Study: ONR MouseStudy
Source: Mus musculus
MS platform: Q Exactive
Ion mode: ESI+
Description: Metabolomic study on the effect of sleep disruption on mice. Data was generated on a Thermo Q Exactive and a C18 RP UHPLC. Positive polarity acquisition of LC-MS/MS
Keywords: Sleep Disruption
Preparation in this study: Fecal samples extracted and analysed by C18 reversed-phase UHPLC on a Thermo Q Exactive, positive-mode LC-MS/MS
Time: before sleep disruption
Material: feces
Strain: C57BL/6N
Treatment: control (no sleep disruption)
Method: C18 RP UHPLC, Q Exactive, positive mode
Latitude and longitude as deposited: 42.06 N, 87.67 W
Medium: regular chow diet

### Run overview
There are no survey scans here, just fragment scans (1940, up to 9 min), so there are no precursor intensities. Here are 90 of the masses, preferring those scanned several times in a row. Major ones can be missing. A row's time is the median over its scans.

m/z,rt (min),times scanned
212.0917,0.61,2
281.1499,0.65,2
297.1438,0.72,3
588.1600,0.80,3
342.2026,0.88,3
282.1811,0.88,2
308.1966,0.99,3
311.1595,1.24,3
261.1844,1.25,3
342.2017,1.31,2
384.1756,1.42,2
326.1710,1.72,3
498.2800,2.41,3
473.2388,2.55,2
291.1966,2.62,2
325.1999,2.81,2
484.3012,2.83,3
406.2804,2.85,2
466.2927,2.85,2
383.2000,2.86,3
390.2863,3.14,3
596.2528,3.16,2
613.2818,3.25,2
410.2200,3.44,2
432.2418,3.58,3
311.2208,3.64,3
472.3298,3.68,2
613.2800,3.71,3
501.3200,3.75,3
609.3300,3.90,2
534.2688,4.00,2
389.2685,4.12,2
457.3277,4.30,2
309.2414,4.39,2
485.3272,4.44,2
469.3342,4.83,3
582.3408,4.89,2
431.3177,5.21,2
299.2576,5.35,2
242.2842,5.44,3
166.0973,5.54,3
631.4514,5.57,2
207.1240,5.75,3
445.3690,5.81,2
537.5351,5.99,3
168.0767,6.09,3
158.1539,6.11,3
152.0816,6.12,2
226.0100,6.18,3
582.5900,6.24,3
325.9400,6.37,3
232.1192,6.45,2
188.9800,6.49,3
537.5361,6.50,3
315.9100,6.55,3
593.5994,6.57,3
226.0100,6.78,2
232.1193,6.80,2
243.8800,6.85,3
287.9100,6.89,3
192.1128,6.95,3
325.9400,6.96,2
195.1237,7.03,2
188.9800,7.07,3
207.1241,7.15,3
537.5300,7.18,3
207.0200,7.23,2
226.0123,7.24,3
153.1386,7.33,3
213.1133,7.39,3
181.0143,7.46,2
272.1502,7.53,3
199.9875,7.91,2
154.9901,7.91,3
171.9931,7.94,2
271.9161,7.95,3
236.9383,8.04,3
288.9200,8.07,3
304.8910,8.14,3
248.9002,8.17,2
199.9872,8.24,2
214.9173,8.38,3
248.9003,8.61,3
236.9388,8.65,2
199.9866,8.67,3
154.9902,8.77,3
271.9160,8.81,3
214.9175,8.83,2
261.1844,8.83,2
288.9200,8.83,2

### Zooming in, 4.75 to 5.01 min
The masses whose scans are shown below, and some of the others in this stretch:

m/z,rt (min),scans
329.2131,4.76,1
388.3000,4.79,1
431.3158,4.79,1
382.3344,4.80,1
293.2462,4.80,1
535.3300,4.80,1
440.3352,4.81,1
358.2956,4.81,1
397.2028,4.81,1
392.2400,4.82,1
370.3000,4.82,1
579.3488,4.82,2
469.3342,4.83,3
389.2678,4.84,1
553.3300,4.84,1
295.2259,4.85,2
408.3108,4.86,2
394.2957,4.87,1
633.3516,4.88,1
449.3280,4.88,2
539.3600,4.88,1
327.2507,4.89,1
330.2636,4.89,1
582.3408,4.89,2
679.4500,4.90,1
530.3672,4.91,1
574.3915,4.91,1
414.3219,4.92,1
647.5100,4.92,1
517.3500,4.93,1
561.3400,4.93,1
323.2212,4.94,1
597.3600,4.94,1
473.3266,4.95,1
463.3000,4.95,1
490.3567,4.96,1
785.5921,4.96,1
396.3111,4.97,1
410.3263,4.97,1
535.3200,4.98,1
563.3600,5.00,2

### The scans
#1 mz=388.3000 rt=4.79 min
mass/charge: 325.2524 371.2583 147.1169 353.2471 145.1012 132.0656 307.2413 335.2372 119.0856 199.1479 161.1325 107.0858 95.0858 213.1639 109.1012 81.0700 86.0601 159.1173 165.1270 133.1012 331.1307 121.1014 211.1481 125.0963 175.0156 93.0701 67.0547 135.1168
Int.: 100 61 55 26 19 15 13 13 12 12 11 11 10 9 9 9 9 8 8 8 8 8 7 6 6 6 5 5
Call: Fragments with one fitting formula: 161.1325 C12H17+, 159.1173 C12H15+, 147.1169 C11H15+, 145.1012 C11H13+, 135.1168 C10H15+, 132.0656 C5H10NO3+, 119.0856 C9H11+, 109.1012 C8H13+, 107.0858 C8H11+, 95.0858 C7H11+, 93.0701 C7H9+, 86.0601 C4H8NO+, 81.0700 C6H9+, 67.0547 C5H7+.

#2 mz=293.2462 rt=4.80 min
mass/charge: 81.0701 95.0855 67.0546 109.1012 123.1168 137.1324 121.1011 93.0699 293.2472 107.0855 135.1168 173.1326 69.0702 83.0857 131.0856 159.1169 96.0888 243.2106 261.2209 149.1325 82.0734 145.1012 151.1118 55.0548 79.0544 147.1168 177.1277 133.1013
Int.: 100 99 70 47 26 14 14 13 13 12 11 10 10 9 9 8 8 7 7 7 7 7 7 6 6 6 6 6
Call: Composition C19H33O2+; not identified further. (p = 1.00).
Peak formulas, by exact mass: 55.0548 C4H7+; 67.0546 C5H7+; 69.0702 C5H9+; 79.0544 C6H7+; 81.0701 C6H9+; 83.0857 C6H11+; 93.0699 C7H9+; 95.0855 C7H11+; 107.0855 C8H11+; 109.1012 C8H13+; 123.1168 C9H15+; 131.0856 C10H11+; 135.1168 C10H15+; 137.1324 C10H17+; 145.1012 C11H13+; 147.1168 C11H15+; 149.1325 C11H17+; 151.1118 C10H15O+; 159.1169 C12H15+; 177.1277 C12H17O+; 243.2106 C18H27+; 261.2209 C18H29O+; 293.2472 C19H33O2+ precursor

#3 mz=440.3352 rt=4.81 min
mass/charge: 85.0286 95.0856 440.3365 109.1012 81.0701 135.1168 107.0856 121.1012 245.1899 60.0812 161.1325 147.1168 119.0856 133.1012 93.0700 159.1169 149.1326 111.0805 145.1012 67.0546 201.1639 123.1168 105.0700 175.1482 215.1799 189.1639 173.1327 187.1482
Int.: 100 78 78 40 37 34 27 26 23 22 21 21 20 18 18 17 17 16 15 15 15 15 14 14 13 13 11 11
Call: CAR 18:2;O, C25H45NO5, [M+H]+; acylcarnitine by its class-specific fragments. Only the carbons, unsaturation and extra oxygens of the chain are known.
Peak formulas, by exact mass: 60.0812 C3H10N+; 67.0546 C5H7+; 81.0701 C6H9+; 85.0286 C4H5O2+; 93.0700 C7H9+; 95.0856 C7H11+; 105.0700 C8H9+; 107.0856 C8H11+; 109.1012 C8H13+; 111.0805 C7H11O+; 119.0856 C9H11+; 123.1168 C9H15+; 135.1168 C10H15+; 145.1012 C11H13+; 147.1168 C11H15+; 149.1326 C11H17+; 159.1169 C12H15+; 161.1325 C12H17+; 173.1327 C13H17+; 175.1482 C13H19+; 187.1482 C14H19+; 189.1639 C14H21+; 201.1639 C15H21+; 215.1799 C16H23+; 440.3365 C25H46NO5+ precursor

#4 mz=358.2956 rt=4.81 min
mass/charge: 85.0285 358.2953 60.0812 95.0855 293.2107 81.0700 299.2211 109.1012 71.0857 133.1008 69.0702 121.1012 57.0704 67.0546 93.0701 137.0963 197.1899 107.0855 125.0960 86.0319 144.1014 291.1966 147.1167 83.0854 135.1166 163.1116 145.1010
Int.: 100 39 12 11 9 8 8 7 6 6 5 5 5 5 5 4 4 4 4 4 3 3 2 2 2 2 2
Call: Lipid: CAR 13:0 (C20H39NO4, [M+H]+).
Peak formulas, by exact mass: 57.0704 C4H9+; 60.0812 C3H10N+; 67.0546 C5H7+; 69.0702 C5H9+; 71.0857 C5H11+; 81.0700 C6H9+; 85.0285 C4H5O2+; 93.0701 C7H9+; 95.0855 C7H11+; 109.1012 C8H13+; 137.0963 C9H13O+; 197.1899 C13H25O+; 299.2211 C17H31O4+; 358.2953 C20H40NO4+ precursor

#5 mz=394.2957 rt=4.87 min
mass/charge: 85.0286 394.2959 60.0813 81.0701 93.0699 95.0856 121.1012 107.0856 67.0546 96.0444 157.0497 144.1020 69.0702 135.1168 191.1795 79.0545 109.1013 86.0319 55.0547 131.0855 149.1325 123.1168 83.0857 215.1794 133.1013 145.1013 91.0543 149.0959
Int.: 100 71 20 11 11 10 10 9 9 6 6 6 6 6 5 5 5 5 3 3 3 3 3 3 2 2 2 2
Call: Composition C23H40NO4+; not identified further. (p = 1.00). Class: Fatty Acyls.
Peak formulas, by exact mass: 60.0813 C3H10N+; 67.0546 C5H7+; 69.0702 C5H9+; 79.0545 C6H7+; 81.0701 C6H9+; 85.0286 C4H5O2+; 93.0699 C7H9+; 95.0856 C7H11+; 96.0444 C5H6NO+; 107.0856 C8H11+; 109.1013 C8H13+; 135.1168 C10H15+; 144.1020 C7H14NO2+; 157.0497 C7H9O4+; 191.1795 C14H23+; 394.2959 C23H40NO4+ precursor

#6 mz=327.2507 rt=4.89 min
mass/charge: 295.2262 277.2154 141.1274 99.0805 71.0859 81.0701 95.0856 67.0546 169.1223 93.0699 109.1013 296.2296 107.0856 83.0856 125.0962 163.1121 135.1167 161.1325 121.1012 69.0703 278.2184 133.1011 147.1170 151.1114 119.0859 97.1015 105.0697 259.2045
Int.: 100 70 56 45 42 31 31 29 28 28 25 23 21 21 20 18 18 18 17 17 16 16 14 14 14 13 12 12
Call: Likely formula C19H34O4 ([M+H]+, ion C19H35O4+). (p = 0.99). Class: Fatty Acyls.
Peak formulas, by exact mass: 67.0546 C5H7+; 69.0703 C5H9+; 71.0859 C5H11+; 81.0701 C6H9+; 83.0856 C6H11+; 93.0699 C7H9+; 95.0856 C7H11+; 97.1015 C7H13+; 99.0805 C6H11O+; 105.0697 C8H9+; 107.0856 C8H11+; 109.1013 C8H13+; 119.0859 C9H11+; 125.0962 C8H13O+; 135.1167 C10H15+; 141.1274 C9H17O+; 147.1170 C11H15+; 151.1114 C10H15O+; 161.1325 C12H17+; 163.1121 C11H15O+; 169.1223 C10H17O2+; 259.2045 C18H27O+; 277.2154 C18H29O2+; 295.2262 C18H31O3+
Ranked candidates for C19H34O4 [M+H]+: 0.12 CCCCCC(=O)CCCC(=O)CCCCCCCC(=O)OC (in silico); 0.88 not listed

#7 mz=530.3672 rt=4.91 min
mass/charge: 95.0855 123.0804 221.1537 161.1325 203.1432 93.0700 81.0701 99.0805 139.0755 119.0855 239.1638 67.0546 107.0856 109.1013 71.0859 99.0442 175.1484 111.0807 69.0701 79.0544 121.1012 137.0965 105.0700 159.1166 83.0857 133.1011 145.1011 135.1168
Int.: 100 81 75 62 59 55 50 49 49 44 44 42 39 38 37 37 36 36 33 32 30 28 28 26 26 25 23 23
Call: Best formula C28H48O8 as [M+NH4]+; not identified further.
Peak formulas, by exact mass: 67.0546 C5H7+; 69.0701 C5H9+; 71.0859 C5H11+; 79.0544 C6H7+; 81.0701 C6H9+; 83.0857 C6H11+; 93.0700 C7H9+; 95.0855 C7H11+; 99.0442 C5H7O2+; 99.0805 C6H11O+; 105.0700 C8H9+; 107.0856 C8H11+; 109.1013 C8H13+; 111.0807 C7H11O+; 119.0855 C9H11+; 123.0804 C8H11O+; 135.1168 C10H15+; 137.0965 C9H13O+; 139.0755 C8H11O2+; 145.1011 C11H13+; 159.1166 C12H15+; 161.1325 C12H17+; 175.1484 C13H19+; 203.1432 C14H19O+; 221.1537 C14H21O2+; 239.1638 C14H23O3+

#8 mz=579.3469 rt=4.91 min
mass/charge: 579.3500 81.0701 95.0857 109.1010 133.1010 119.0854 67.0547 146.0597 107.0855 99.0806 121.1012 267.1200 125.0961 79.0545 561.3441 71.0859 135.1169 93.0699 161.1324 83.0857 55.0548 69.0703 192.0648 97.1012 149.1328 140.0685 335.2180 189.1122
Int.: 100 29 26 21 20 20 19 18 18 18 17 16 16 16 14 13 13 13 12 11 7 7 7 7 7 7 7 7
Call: Fragments with one fitting formula: 161.1324 C12H17+, 149.1328 C11H17+, 135.1169 C10H15+, 119.0854 C9H11+, 109.1010 C8H13+, 107.0855 C8H11+, 97.1012 C7H13+, 95.0857 C7H11+, 93.0699 C7H9+, 83.0857 C6H11+, 81.0701 C6H9+, 79.0545 C6H7+, 71.0859 C5H11+, 69.0703 C5H9+, 67.0547 C5H7+, 55.0548 C4H7+.

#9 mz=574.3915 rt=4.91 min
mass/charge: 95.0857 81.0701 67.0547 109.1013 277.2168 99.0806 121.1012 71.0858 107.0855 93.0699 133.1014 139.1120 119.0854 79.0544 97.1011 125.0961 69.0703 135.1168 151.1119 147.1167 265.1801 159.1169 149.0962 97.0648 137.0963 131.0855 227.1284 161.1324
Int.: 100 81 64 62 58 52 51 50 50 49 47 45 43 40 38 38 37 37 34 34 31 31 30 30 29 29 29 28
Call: Candidate ion formulas, none certain: C30H56NO9+ 0.15; C37H52NO4+ 0.14. Fragments with one fitting formula: 161.1324 C12H17+, 159.1169 C12H15+, 147.1167 C11H15+, 135.1168 C10H15+, 131.0855 C10H11+, 119.0854 C9H11+, 109.1013 C8H13+, 107.0855 C8H11+, 97.1011 C7H13+, 95.0857 C7H11+, 93.0699 C7H9+, 81.0701 C6H9+, 79.0544 C6H7+, 71.0858 C5H11+, 69.0703 C5H9+, 67.0547 C5H7+.

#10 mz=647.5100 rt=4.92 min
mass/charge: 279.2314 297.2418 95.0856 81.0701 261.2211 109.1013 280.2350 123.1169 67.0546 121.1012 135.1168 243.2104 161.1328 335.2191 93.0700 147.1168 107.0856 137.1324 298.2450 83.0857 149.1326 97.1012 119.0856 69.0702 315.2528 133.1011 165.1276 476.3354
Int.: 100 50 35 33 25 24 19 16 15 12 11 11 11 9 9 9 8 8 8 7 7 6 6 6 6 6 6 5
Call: Candidate ion formulas, none certain: C37H67N4O5+ 0.08. Fragments with one fitting formula: 161.1328 C12H17+, 149.1326 C11H17+, 147.1168 C11H15+, 137.1324 C10H17+, 135.1168 C10H15+, 123.1169 C9H15+, 119.0856 C9H11+, 109.1013 C8H13+, 107.0856 C8H11+, 97.1012 C7H13+, 95.0856 C7H11+, 93.0700 C7H9+, 83.0857 C6H11+, 81.0701 C6H9+, 69.0702 C5H9+, 67.0546 C5H7+.

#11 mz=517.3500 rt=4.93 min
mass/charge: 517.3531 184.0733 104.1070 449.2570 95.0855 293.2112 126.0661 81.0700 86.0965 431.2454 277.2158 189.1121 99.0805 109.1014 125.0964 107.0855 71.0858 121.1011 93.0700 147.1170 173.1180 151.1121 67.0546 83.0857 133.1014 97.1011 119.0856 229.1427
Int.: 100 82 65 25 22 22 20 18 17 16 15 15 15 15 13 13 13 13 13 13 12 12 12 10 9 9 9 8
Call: Fragments with one fitting formula: 147.1170 C11H15+, 119.0856 C9H11+, 109.1014 C8H13+, 107.0855 C8H11+, 104.1070 C5H14NO+, 97.1011 C7H13+, 95.0855 C7H11+, 93.0700 C7H9+, 86.0965 C5H12N+, 83.0857 C6H11+, 81.0700 C6H9+, 71.0858 C5H11+, 67.0546 C5H7+. Possible markers: 104.1070 (choline).

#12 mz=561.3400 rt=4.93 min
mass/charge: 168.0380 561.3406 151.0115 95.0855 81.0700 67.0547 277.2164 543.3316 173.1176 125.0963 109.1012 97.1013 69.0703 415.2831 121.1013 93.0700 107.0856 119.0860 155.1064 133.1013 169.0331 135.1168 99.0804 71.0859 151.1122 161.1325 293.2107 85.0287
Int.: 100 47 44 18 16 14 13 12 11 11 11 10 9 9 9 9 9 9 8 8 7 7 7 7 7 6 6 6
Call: Ion formula probably C32H49O8+. A better scan would help confirm this.

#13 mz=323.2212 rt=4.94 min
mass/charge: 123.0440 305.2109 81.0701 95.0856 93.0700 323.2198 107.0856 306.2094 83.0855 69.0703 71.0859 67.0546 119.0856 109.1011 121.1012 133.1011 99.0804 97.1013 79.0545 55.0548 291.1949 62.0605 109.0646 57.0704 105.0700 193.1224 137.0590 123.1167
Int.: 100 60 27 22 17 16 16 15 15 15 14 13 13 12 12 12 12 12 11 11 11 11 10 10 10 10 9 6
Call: Likely formula C19H30O4 ([M+H]+, ion C19H31O4+). (p = 0.75).
Peak formulas, by exact mass: 55.0548 C4H7+; 57.0704 C4H9+; 67.0546 C5H7+; 69.0703 C5H9+; 71.0859 C5H11+; 79.0545 C6H7+; 81.0701 C6H9+; 83.0855 C6H11+; 93.0700 C7H9+; 95.0856 C7H11+; 97.1013 C7H13+; 99.0804 C6H11O+; 105.0700 C8H9+; 107.0856 C8H11+; 109.0646 C7H9O+; 109.1011 C8H13+; 119.0856 C9H11+; 123.0440 C7H7O2+; 123.1167 C9H15+; 137.0590 C8H9O2+; 193.1224 C12H17O2+; 291.1949 C18H27O3+; 305.2109 C19H29O3+; 323.2198 C19H31O4+ precursor

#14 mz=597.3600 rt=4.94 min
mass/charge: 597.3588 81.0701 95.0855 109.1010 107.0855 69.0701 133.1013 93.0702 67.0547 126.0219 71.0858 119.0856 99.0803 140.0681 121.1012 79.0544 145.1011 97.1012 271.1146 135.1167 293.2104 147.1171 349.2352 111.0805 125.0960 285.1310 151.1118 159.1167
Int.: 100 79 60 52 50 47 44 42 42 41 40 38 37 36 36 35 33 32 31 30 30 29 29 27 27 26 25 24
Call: Fragments with one fitting formula: 159.1167 C12H15+, 147.1171 C11H15+, 145.1011 C11H13+, 135.1167 C10H15+, 119.0856 C9H11+, 109.1010 C8H13+, 107.0855 C8H11+, 97.1012 C7H13+, 95.0855 C7H11+, 93.0702 C7H9+, 81.0701 C6H9+, 79.0544 C6H7+, 71.0858 C5H11+, 69.0701 C5H9+, 67.0547 C5H7+.

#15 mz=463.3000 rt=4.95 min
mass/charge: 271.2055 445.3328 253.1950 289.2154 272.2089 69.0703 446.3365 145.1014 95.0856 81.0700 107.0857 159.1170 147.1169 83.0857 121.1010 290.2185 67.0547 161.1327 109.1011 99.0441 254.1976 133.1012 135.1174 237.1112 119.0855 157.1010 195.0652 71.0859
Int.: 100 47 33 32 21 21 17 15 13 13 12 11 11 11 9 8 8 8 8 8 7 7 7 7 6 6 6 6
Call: Fragments with one fitting formula: 161.1327 C12H17+, 159.1170 C12H15+, 157.1010 C12H13+, 147.1169 C11H15+, 145.1014 C11H13+, 135.1174 C10H15+, 119.0855 C9H11+, 109.1011 C8H13+, 107.0857 C8H11+, 95.0856 C7H11+, 83.0857 C6H11+, 81.0700 C6H9+, 71.0859 C5H11+, 69.0703 C5H9+, 67.0547 C5H7+.

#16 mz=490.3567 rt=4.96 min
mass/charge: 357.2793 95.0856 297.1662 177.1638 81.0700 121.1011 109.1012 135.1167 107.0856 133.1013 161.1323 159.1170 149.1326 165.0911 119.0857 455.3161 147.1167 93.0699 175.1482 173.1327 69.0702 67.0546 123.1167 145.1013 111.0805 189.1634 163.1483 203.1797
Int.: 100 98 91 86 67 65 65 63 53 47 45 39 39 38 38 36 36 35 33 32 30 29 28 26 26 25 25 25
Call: Ion formula probably C30H49O5+. The selected precursor is its M+1 isotope peak. (p = 0.76)

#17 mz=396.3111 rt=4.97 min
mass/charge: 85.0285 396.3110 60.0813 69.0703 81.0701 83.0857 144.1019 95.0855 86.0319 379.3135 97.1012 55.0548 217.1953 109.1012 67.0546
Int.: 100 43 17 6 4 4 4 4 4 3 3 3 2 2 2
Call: acylcarnitine; CAR 16:2; C23H41NO4; [M+H]+. Double-bond position and branching are not determined.
Peak formulas, by exact mass: 60.0813 C3H10N+; 69.0703 C5H9+; 81.0701 C6H9+; 83.0857 C6H11+; 85.0285 C4H5O2+; 144.1019 C7H14NO2+; 396.3110 C23H42NO4+ precursor

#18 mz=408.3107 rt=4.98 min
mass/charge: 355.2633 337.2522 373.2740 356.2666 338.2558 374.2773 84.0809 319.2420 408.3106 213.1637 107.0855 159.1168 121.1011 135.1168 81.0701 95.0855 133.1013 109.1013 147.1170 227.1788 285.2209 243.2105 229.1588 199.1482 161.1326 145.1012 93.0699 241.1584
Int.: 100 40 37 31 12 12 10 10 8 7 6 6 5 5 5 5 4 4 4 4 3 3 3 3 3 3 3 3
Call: [M+NH4]+ of C24H38O4; a weak lead is 7alpha-hydroxy-3-oxo-5beta-cholan-24-oate, CC(CCC(=O)O)C1CCC2C3C(O)CC4CC(=O)CCC4(C)C3CCC12C or something close to it. (p = 0.68). Class: Steroids and steroid derivatives.
Peak formulas, by exact mass: 81.0701 C6H9+; 95.0855 C7H11+; 107.0855 C8H11+; 109.1013 C8H13+; 135.1168 C10H15+; 147.1170 C11H15+; 159.1168 C12H15+; 213.1637 C16H21+; 319.2420 C24H31+; 337.2522 C24H33O+; 355.2633 C24H35O2+; 373.2740 C24H37O3+; 408.3106 C24H42NO4+ precursor
Ranked candidates for C24H38O4 [M+NH4]+: 0.41 7alpha-hydroxy-3-oxo-5beta-cholan-24-oate, CC(CCC(=O)O)C1CCC2C3C(O)CC4CC(=O)CCC4(C)C3CCC12C; 0.24 12alpha-hydroxy-3-oxo-5beta-cholan-24-oate, CC(CCC(=O)O)C1CCC2C3CCC4CC(=O)CCC4(C)C3CC(O)C12C; 0.06 3beta-Hydroxy-11-oxo-5beta-cholan-24-oic Acid, CC(CCC(=O)O)C1CCC2C3CCC4CC(O)CCC4(C)C3C(=O)CC12C; 0.05 CC(CCC(=O)O)C1CCC2C3CC(=O)C4CC(O)CCC4(C)C3CCC12C; 0.24 not listed

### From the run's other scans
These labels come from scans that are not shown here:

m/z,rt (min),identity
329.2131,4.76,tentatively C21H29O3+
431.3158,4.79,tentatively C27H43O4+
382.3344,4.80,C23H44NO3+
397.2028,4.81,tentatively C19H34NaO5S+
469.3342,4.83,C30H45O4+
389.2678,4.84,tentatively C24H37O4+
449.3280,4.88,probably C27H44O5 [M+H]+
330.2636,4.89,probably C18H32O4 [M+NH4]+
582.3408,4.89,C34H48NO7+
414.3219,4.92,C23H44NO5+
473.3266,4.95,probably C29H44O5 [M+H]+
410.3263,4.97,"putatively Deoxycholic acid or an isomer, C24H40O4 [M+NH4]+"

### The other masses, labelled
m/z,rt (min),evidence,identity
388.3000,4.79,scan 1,unlabelled
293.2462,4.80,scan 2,C19H33O2+
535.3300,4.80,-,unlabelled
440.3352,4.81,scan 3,"CAR 18:2;O, C25H45NO5 [M+H]+"
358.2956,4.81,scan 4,"CAR 13:0, C20H39NO4 [M+H]+"
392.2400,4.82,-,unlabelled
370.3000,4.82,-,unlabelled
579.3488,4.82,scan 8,unlabelled
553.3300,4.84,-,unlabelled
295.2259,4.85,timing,probably [M+H-H2O]+ of the molecule that gives 330.2636 (C18H32O4)
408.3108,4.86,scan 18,"tentatively 7alpha-hydroxy-3-oxo-5beta-cholan-24-oate or an isomer, C24H38O4 [M+NH4]+"
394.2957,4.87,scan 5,C23H40NO4+
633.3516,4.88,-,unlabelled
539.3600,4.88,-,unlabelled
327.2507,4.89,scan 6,probably C19H34O4 [M+H]+
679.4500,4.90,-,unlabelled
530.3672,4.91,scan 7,probably C28H48O8 [M+NH4]+
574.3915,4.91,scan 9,unlabelled
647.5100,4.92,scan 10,unlabelled
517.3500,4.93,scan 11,unlabelled
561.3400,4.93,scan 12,tentatively C32H49O8+
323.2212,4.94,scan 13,probably C19H30O4 [M+H]+
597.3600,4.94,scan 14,unlabelled
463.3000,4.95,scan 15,unlabelled
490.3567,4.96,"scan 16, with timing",probably [M+NH4]+ of the molecule that gives 473.3266 (C29H44O5)
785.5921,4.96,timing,probably [2M+H]+ of the molecule that gives 410.3263 (putatively Deoxycholic acid or an isomer)
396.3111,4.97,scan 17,"CAR 16:2, C23H41NO4 [M+H]+"
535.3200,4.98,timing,probably [M+Na]+ of the molecule that gives 530.3672 (C28H48O8)
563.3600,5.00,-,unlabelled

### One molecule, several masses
- At 4.89 min, 2 masses probably come from one molecule, C18H32O4: 330.2636 [M+NH4]+ and 295.2259 [M+H-H2O]+.
- At 4.91 min, 2 masses probably come from one molecule, C28H48O8: 530.3672 [M+NH4]+ and 535.3200 [M+Na]+.
- At 4.95 min, 2 masses probably come from one molecule, C29H44O5: 473.3266 [M+H]+ and 490.3567 [M+NH4]+.
- At 4.97 min, 2 masses probably come from one molecule, putatively Deoxycholic acid or an isomer (C24H40O4): 410.3263 [M+NH4]+ and 785.5921 [2M+H]+.